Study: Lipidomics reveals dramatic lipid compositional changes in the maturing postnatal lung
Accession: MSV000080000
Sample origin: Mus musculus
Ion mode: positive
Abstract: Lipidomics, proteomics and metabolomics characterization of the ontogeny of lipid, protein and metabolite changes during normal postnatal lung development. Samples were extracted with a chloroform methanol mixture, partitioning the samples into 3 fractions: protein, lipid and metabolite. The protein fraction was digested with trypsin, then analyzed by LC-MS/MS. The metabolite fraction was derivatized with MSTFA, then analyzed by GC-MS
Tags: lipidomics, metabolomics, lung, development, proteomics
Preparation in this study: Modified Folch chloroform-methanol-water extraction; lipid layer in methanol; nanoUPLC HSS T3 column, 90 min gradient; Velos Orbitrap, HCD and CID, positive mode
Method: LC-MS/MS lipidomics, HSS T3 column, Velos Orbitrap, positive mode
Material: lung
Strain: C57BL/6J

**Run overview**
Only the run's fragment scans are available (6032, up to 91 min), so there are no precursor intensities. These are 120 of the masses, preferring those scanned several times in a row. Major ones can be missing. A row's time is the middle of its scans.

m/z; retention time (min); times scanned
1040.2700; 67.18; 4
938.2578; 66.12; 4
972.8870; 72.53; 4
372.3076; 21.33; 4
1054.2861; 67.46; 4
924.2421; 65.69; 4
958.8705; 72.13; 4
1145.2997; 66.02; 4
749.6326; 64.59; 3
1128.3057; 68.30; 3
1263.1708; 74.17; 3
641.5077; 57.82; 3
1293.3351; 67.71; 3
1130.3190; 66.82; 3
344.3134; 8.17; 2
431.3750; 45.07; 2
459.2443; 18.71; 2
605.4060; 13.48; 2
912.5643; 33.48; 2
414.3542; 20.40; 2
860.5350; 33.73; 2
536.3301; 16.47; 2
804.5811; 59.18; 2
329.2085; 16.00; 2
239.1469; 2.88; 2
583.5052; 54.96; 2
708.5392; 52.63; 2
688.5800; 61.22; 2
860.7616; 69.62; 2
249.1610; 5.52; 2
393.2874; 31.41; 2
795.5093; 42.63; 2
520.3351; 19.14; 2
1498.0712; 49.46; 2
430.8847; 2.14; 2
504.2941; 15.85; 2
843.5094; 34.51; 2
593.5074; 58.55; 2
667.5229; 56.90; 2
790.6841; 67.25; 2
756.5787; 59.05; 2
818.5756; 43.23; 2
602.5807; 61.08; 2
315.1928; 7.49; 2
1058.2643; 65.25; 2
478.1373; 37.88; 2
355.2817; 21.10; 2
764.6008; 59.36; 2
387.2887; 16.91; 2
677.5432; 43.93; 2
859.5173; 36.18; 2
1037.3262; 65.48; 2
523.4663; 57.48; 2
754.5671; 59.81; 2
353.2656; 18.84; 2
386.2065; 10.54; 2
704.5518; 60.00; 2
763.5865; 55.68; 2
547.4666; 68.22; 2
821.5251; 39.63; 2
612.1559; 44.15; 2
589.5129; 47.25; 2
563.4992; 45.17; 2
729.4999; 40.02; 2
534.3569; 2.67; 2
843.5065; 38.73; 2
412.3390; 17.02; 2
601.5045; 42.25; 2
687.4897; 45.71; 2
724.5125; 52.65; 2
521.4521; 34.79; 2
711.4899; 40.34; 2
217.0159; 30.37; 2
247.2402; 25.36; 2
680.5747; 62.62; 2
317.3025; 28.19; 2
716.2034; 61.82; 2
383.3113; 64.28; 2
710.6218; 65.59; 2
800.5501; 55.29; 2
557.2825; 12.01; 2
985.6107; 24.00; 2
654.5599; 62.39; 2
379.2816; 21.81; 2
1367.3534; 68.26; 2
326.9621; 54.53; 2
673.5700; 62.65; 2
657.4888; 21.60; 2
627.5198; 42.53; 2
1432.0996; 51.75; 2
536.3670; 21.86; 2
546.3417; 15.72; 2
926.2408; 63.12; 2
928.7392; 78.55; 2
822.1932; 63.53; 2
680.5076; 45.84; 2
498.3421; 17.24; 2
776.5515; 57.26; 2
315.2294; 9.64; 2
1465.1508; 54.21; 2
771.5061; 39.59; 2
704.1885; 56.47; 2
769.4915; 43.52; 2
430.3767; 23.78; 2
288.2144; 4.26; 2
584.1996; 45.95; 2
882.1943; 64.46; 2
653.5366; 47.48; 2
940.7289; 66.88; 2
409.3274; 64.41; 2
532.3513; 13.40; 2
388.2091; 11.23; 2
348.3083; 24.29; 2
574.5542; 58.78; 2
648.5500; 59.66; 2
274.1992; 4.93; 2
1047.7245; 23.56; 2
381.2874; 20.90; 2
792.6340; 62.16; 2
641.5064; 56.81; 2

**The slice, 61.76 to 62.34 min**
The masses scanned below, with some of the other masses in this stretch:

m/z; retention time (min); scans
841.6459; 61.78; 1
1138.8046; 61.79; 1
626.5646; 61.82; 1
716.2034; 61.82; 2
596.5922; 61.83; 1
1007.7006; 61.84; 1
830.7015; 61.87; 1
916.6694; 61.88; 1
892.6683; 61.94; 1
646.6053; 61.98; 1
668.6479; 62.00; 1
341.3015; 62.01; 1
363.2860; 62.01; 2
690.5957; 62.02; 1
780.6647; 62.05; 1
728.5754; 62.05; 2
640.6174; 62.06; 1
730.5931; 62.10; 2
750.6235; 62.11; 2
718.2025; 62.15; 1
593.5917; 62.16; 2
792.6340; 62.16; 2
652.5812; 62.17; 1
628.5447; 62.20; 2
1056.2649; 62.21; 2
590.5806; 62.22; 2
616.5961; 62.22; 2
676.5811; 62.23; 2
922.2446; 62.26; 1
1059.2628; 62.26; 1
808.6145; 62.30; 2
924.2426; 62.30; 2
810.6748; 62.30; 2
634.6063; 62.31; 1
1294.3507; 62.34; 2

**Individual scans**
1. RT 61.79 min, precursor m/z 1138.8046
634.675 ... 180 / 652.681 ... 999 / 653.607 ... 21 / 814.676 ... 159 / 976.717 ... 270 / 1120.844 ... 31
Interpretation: Tentative composition C60H116NO18+. This scan alone may not settle the call.

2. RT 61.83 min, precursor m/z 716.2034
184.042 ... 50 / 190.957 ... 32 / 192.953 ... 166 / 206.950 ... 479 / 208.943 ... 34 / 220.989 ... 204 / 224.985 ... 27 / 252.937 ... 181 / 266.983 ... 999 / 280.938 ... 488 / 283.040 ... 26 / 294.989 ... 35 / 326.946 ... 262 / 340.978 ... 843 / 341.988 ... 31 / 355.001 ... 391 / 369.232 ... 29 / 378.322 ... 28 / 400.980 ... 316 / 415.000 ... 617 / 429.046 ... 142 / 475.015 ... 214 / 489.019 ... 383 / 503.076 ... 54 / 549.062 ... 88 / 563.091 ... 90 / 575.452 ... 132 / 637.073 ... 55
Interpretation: Reads as siloxane background ion. This scan alone may not settle the call.

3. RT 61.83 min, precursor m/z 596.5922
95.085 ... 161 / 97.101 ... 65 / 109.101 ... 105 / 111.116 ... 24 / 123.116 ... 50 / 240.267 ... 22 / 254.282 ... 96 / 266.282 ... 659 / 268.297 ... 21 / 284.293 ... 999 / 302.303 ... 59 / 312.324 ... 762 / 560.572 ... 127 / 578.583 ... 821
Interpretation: Likely formula C38H77NO3 ([M+H]+, ion C38H78NO3+). Class: Sphingolipids.
Peak formulas, by exact mass: 95.085: C7H11+; 97.101: C7H13+; 109.101: C8H13+; 123.116: C9H15+; 254.282: C17H36N+; 266.282: C18H36N+; 284.293: C18H38NO+; 302.303: C18H40NO2+; 312.324: C20H42NO+; 560.572: C38H74NO+ (2 H2O lost); 578.583: C38H76NO2+ (H2O lost)

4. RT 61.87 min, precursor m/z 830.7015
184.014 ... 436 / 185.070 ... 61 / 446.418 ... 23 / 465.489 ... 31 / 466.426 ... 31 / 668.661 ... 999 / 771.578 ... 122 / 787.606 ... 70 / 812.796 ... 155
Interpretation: Tentative composition C48H96NO9+. This scan alone may not settle the call.

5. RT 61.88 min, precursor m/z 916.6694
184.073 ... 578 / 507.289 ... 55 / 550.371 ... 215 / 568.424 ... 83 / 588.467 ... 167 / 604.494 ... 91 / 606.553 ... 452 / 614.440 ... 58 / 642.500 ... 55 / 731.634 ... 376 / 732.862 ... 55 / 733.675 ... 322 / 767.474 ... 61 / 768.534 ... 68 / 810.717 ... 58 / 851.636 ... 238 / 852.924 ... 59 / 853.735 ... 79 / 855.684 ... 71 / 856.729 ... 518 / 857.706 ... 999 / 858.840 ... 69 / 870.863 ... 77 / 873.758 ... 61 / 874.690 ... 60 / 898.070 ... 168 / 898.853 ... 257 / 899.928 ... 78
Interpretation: Fragments are those of a phosphatidylcholine. Mass fits PC 46:7, C54H94NO8P, as [M+H]+.
Peak formulas, by exact mass: 606.553: C35H77NO4P+

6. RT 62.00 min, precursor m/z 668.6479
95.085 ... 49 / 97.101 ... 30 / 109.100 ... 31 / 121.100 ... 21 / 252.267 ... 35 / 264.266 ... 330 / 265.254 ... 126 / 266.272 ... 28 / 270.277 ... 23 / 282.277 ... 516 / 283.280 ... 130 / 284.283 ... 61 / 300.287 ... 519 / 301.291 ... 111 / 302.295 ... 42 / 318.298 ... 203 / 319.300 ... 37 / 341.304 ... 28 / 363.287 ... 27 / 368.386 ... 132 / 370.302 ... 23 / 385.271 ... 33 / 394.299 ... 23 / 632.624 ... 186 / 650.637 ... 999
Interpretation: Composition C42H86NO4+; not identified further. Class: Sphingolipids.
Peak formulas, by exact mass: 95.085: C7H11+; 264.266: C18H34N+; 282.277: C18H36NO+; 300.287: C18H38NO2+; 318.298: C18H40NO3+; 368.386: C24H50NO+

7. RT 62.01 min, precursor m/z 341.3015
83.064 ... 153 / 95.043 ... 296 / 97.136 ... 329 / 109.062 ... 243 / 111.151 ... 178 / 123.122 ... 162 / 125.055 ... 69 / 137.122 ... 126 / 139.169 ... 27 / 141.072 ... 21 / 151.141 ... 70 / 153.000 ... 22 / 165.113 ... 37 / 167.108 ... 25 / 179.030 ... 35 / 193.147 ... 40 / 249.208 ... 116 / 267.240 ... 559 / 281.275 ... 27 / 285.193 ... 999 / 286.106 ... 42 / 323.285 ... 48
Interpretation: Composition C21H41O3+; not identified further. This scan alone may not settle the call. Much of the strong signal is not assigned to this ion.

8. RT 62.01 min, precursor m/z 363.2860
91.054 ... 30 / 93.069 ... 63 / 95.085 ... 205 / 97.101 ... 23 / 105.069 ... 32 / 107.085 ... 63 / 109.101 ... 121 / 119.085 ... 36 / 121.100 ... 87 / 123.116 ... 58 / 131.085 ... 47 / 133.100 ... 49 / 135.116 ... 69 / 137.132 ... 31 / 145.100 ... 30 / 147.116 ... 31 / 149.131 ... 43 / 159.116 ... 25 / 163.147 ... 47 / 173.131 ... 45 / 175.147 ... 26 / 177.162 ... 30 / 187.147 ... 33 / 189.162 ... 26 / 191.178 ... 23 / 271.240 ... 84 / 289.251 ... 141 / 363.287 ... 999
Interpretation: Composition C23H39O3+; not identified further. Class: Glycerolipids.
Peak formulas, by exact mass: 91.054: C7H7+; 93.069: C7H9+; 95.085: C7H11+; 97.101: C7H13+; 105.069: C8H9+; 107.085: C8H11+; 109.101: C8H13+; 119.085: C9H11+; 121.100: C9H13+; 123.116: C9H15+; 131.085: C10H11+; 133.100: C10H13+; 135.116: C10H15+; 137.132: C10H17+; 145.100: C11H13+; 147.116: C11H15+; 149.131: C11H17+; 159.116: C12H15+; 163.147: C12H19+; 173.131: C13H17+; 175.147: C13H19+; 177.162: C13H21+; 187.147: C14H19+; 189.162: C14H21+; 191.178: C14H23+; 271.240: C20H31+ (C3H8O3 lost); 289.251: C20H33O+ (C3H6O2 lost); 363.287: C23H39O3+ (precursor)

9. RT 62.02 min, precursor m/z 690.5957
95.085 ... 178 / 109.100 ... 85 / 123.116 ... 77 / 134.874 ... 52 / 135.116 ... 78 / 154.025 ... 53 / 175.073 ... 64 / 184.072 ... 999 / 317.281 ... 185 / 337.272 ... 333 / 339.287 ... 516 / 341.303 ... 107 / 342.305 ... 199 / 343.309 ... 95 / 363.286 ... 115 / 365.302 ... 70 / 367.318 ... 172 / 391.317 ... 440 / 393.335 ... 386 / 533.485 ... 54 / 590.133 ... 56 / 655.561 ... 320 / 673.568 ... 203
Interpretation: DG 40:4, C43H76O5, [M+NH4]+; diacylglycerol by its class-specific fragments.
Peak formulas, by exact mass: 95.085: C7H11+; 109.100: C8H13+; 123.116: C9H15+; 135.116: C10H15+; 317.281: C22H37O+; 337.272: C21H37O3+; 339.287: C21H39O3+; 341.303: C21H41O3+; 363.286: C23H39O3+; 365.302: C23H41O3+; 367.318: C23H43O3+; 391.317: C25H43O3+; 393.335: C25H45O3+; 655.561: C43H75O4+ (H2O + NH3 lost)

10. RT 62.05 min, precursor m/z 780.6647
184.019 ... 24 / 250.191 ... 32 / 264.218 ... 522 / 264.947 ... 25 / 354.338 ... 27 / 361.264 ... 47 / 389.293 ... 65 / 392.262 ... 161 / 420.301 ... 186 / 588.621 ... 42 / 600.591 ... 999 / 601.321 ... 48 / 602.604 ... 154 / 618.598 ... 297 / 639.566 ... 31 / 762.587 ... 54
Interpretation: Tentative composition C47H90NO7+. Another ion of the same compound would help confirm this.

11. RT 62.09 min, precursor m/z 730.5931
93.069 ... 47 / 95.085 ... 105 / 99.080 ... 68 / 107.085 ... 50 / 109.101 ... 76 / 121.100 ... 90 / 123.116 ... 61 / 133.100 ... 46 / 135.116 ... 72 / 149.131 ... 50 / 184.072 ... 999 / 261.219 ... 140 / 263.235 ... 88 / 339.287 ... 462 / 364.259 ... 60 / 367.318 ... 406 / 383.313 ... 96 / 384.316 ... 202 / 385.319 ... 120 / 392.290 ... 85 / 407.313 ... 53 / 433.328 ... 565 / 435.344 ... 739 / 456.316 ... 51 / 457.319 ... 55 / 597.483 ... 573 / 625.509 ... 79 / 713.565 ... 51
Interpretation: [M+NH4]+ of TG 42:5, C45H76O6 (rule-based lipid annotation). Sum composition; the individual chains are not resolved.
Peak formulas, by exact mass: 93.069: C7H9+; 95.085: C7H11+; 99.080: C6H11O+; 107.085: C8H11+; 109.101: C8H13+; 121.100: C9H13+; 123.116: C9H15+; 133.100: C10H13+; 135.116: C10H15+; 149.131: C11H17+; 261.219: C18H29O+; 263.235: C18H31O+; 339.287: C21H39O3+; 367.318: C23H43O3+; 383.313: C23H43O4+; 407.313: C25H43O4+; 433.328: C27H45O4+; 435.344: C27H47O4+; 597.483: C39H65O4+; 713.565: C45H77O6+ (NH3 lost)

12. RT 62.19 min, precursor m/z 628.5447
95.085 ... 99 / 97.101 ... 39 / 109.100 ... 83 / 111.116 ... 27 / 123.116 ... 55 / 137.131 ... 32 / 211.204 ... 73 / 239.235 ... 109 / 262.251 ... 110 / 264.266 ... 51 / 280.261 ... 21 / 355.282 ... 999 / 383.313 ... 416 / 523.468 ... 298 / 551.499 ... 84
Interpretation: Likely formula C37H70O6 ([M+NH4]+, ion C37H74NO6+). Class: Glycerolipids.
Peak formulas, by exact mass: 95.085: C7H11+; 109.100: C8H13+; 123.116: C9H15+; 211.204: C14H27O+; 239.235: C16H31O+; 262.251: C18H32N+; 264.266: C18H34N+; 355.282: C21H39O4+; 383.313: C23H43O4+; 523.468: C33H63O4+; 551.499: C35H67O4+ (C2H7NO2 lost)

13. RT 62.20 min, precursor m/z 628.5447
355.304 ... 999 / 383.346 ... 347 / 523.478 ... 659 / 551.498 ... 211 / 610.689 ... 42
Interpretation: Composition C37H74NO6+; not identified further. This scan alone may not settle the call.

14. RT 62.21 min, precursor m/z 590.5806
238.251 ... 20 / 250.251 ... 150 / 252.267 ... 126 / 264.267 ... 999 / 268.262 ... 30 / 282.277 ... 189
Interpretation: [M+H-H2O]+ of Cer 18:1;O2/21:0, C39H77NO3 (rule-based lipid annotation).
Peak formulas, by exact mass: 250.251: C17H32N+; 252.267: C17H34N+; 264.267: C18H34N+; 282.277: C18H36NO+

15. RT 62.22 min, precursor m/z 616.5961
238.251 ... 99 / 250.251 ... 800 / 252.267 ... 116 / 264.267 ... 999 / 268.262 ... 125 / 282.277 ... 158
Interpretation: Cer 41:2;O2, C41H79NO3, [M+H-H2O]+; ceramide by its class-specific fragments.
Peak formulas, by exact mass: 238.251: C16H32N+; 250.251: C17H32N+; 252.267: C17H34N+; 264.267: C18H34N+; 268.262: C17H34NO+; 282.277: C18H36NO+

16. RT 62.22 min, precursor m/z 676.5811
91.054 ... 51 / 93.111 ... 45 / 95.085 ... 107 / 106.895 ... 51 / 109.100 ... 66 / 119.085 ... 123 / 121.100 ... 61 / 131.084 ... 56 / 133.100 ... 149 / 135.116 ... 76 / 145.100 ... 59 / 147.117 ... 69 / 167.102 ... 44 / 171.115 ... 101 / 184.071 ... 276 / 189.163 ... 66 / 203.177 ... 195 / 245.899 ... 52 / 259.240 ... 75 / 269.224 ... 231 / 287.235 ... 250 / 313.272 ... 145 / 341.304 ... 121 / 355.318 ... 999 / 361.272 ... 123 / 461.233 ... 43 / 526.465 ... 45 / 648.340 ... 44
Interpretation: Likely formula C42H74O5 ([M+NH4]+, ion C42H78NO5+). Class: Glycerolipids.
Peak formulas, by exact mass: 91.054: C7H7+; 95.085: C7H11+; 109.100: C8H13+; 119.085: C9H11+; 121.100: C9H13+; 131.084: C10H11+; 133.100: C10H13+; 135.116: C10H15+; 145.100: C11H13+; 147.117: C11H15+; 171.115: C13H15+; 189.163: C14H21+; 203.177: C15H23+; 259.240: C19H31+; 269.224: C20H29+; 287.235: C20H31O+; 313.272: C19H37O3+; 341.304: C21H41O3+; 355.318: C22H43O3+; 361.272: C23H37O3+

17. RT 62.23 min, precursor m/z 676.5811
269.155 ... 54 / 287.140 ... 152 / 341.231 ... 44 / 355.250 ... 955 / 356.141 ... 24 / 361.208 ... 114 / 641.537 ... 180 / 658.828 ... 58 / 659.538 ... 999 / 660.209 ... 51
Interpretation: Composition C42H78NO5+; not identified further. This scan alone may not settle the call. Much of the strong signal is not assigned to this ion.

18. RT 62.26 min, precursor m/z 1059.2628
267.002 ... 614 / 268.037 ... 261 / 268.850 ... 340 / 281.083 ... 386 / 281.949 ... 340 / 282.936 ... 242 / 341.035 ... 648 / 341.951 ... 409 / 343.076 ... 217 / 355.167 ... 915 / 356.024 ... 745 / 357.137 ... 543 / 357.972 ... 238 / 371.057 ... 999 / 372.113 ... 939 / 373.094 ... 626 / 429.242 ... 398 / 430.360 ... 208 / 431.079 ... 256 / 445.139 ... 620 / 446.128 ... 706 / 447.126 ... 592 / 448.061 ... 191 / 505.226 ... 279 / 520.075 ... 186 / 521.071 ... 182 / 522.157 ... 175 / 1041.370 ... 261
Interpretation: Tentative composition C50H52NaO24+.
Peak formulas, by exact mass: 281.083: C8H18NaO9+; 343.076: C16H16NaO7+; 355.167: C25H23O2+; 357.137: C13H25O11+; 371.057: C13H16NaO11+; 372.113: C27H16O2+•; 445.139: C28H22NaO4+; 446.128: C33H18O2+•; 447.126: C22H23O10+; 448.061: C20H16O12+•; 505.226: C23H37O12+

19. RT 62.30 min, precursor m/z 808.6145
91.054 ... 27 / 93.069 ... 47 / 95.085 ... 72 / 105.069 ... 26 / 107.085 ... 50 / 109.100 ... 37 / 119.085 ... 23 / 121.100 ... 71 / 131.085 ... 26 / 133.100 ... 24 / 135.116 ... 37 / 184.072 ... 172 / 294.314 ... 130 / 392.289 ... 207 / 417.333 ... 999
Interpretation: Composition C47H87NO7P+; not identified further.
Peak formulas, by exact mass: 93.069: C7H9+; 95.085: C7H11+; 107.085: C8H11+; 121.100: C9H13+; 184.072: C5H15NO4P+; 294.314: C20H40N+; 392.289: C20H43NO4P+; 417.333: C27H45O3+

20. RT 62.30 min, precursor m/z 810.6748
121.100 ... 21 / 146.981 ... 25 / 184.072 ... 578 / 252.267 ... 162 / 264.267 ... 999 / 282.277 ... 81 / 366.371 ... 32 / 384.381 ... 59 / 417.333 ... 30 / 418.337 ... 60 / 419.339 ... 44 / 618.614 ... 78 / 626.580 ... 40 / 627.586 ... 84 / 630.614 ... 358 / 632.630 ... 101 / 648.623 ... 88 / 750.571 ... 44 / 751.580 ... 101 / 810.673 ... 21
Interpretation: [M+H]+ of HexCer 18:1;O2/24:1, C48H91NO8 (rule-based lipid annotation).
Peak formulas, by exact mass: 252.267: C17H34N+; 264.267: C18H34N+; 282.277: C18H36NO+; 384.381: C24H50NO2+; 618.614: C41H80NO2+; 627.586: C39H79O5+; 630.614: C42H80NO2+; 632.630: C42H82NO2+; 648.623: C42H82NO3+; 810.673: C48H92NO8+ (precursor)

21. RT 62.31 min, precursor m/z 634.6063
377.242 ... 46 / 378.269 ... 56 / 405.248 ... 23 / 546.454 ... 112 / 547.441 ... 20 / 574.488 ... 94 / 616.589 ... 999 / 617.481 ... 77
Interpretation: Tentative composition C41H80NO3+. This scan alone may not settle the call.

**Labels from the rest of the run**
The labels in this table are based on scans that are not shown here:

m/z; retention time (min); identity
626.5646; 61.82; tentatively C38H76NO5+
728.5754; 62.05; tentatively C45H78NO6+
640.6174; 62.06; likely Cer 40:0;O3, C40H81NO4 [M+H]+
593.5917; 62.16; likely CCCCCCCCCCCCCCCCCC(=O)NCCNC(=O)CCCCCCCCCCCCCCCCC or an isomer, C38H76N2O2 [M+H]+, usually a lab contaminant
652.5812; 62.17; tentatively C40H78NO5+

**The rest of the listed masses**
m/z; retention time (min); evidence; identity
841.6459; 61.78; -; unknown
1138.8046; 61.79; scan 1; tentatively C60H116NO18+
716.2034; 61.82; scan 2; probably a siloxane background ion
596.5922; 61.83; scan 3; probably C38H77NO3 [M+H]+
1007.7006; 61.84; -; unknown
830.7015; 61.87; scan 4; tentatively C48H96NO9+
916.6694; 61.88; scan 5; PC 46:7, C54H94NO8P [M+H]+
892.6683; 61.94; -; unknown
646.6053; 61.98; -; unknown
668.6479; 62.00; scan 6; C42H86NO4+
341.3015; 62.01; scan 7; probably C21H41O3+ (the spectrum may be mixed)
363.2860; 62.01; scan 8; C23H39O3+
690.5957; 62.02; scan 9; DG 40:4, C43H76O5 [M+NH4]+
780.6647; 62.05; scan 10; tentatively C47H90NO7+
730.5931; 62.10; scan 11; TG 42:5, C45H76O6 [M+NH4]+
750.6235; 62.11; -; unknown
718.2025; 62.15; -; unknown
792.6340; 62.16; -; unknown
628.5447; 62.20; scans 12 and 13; probably C37H70O6 [M+NH4]+
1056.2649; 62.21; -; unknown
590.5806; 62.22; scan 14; Cer 18:1;O2/21:0, C39H77NO3 [M+H-H2O]+
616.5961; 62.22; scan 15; Cer 41:2;O2, C41H79NO3 [M+H-H2O]+
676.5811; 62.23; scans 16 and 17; probably C42H74O5 [M+NH4]+
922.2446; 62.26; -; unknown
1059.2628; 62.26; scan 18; tentatively C50H52NaO24+
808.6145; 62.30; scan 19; C47H87NO7P+
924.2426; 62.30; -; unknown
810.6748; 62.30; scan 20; HexCer 18:1;O2/24:1, C48H91NO8 [M+H]+
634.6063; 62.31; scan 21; tentatively C41H80NO3+
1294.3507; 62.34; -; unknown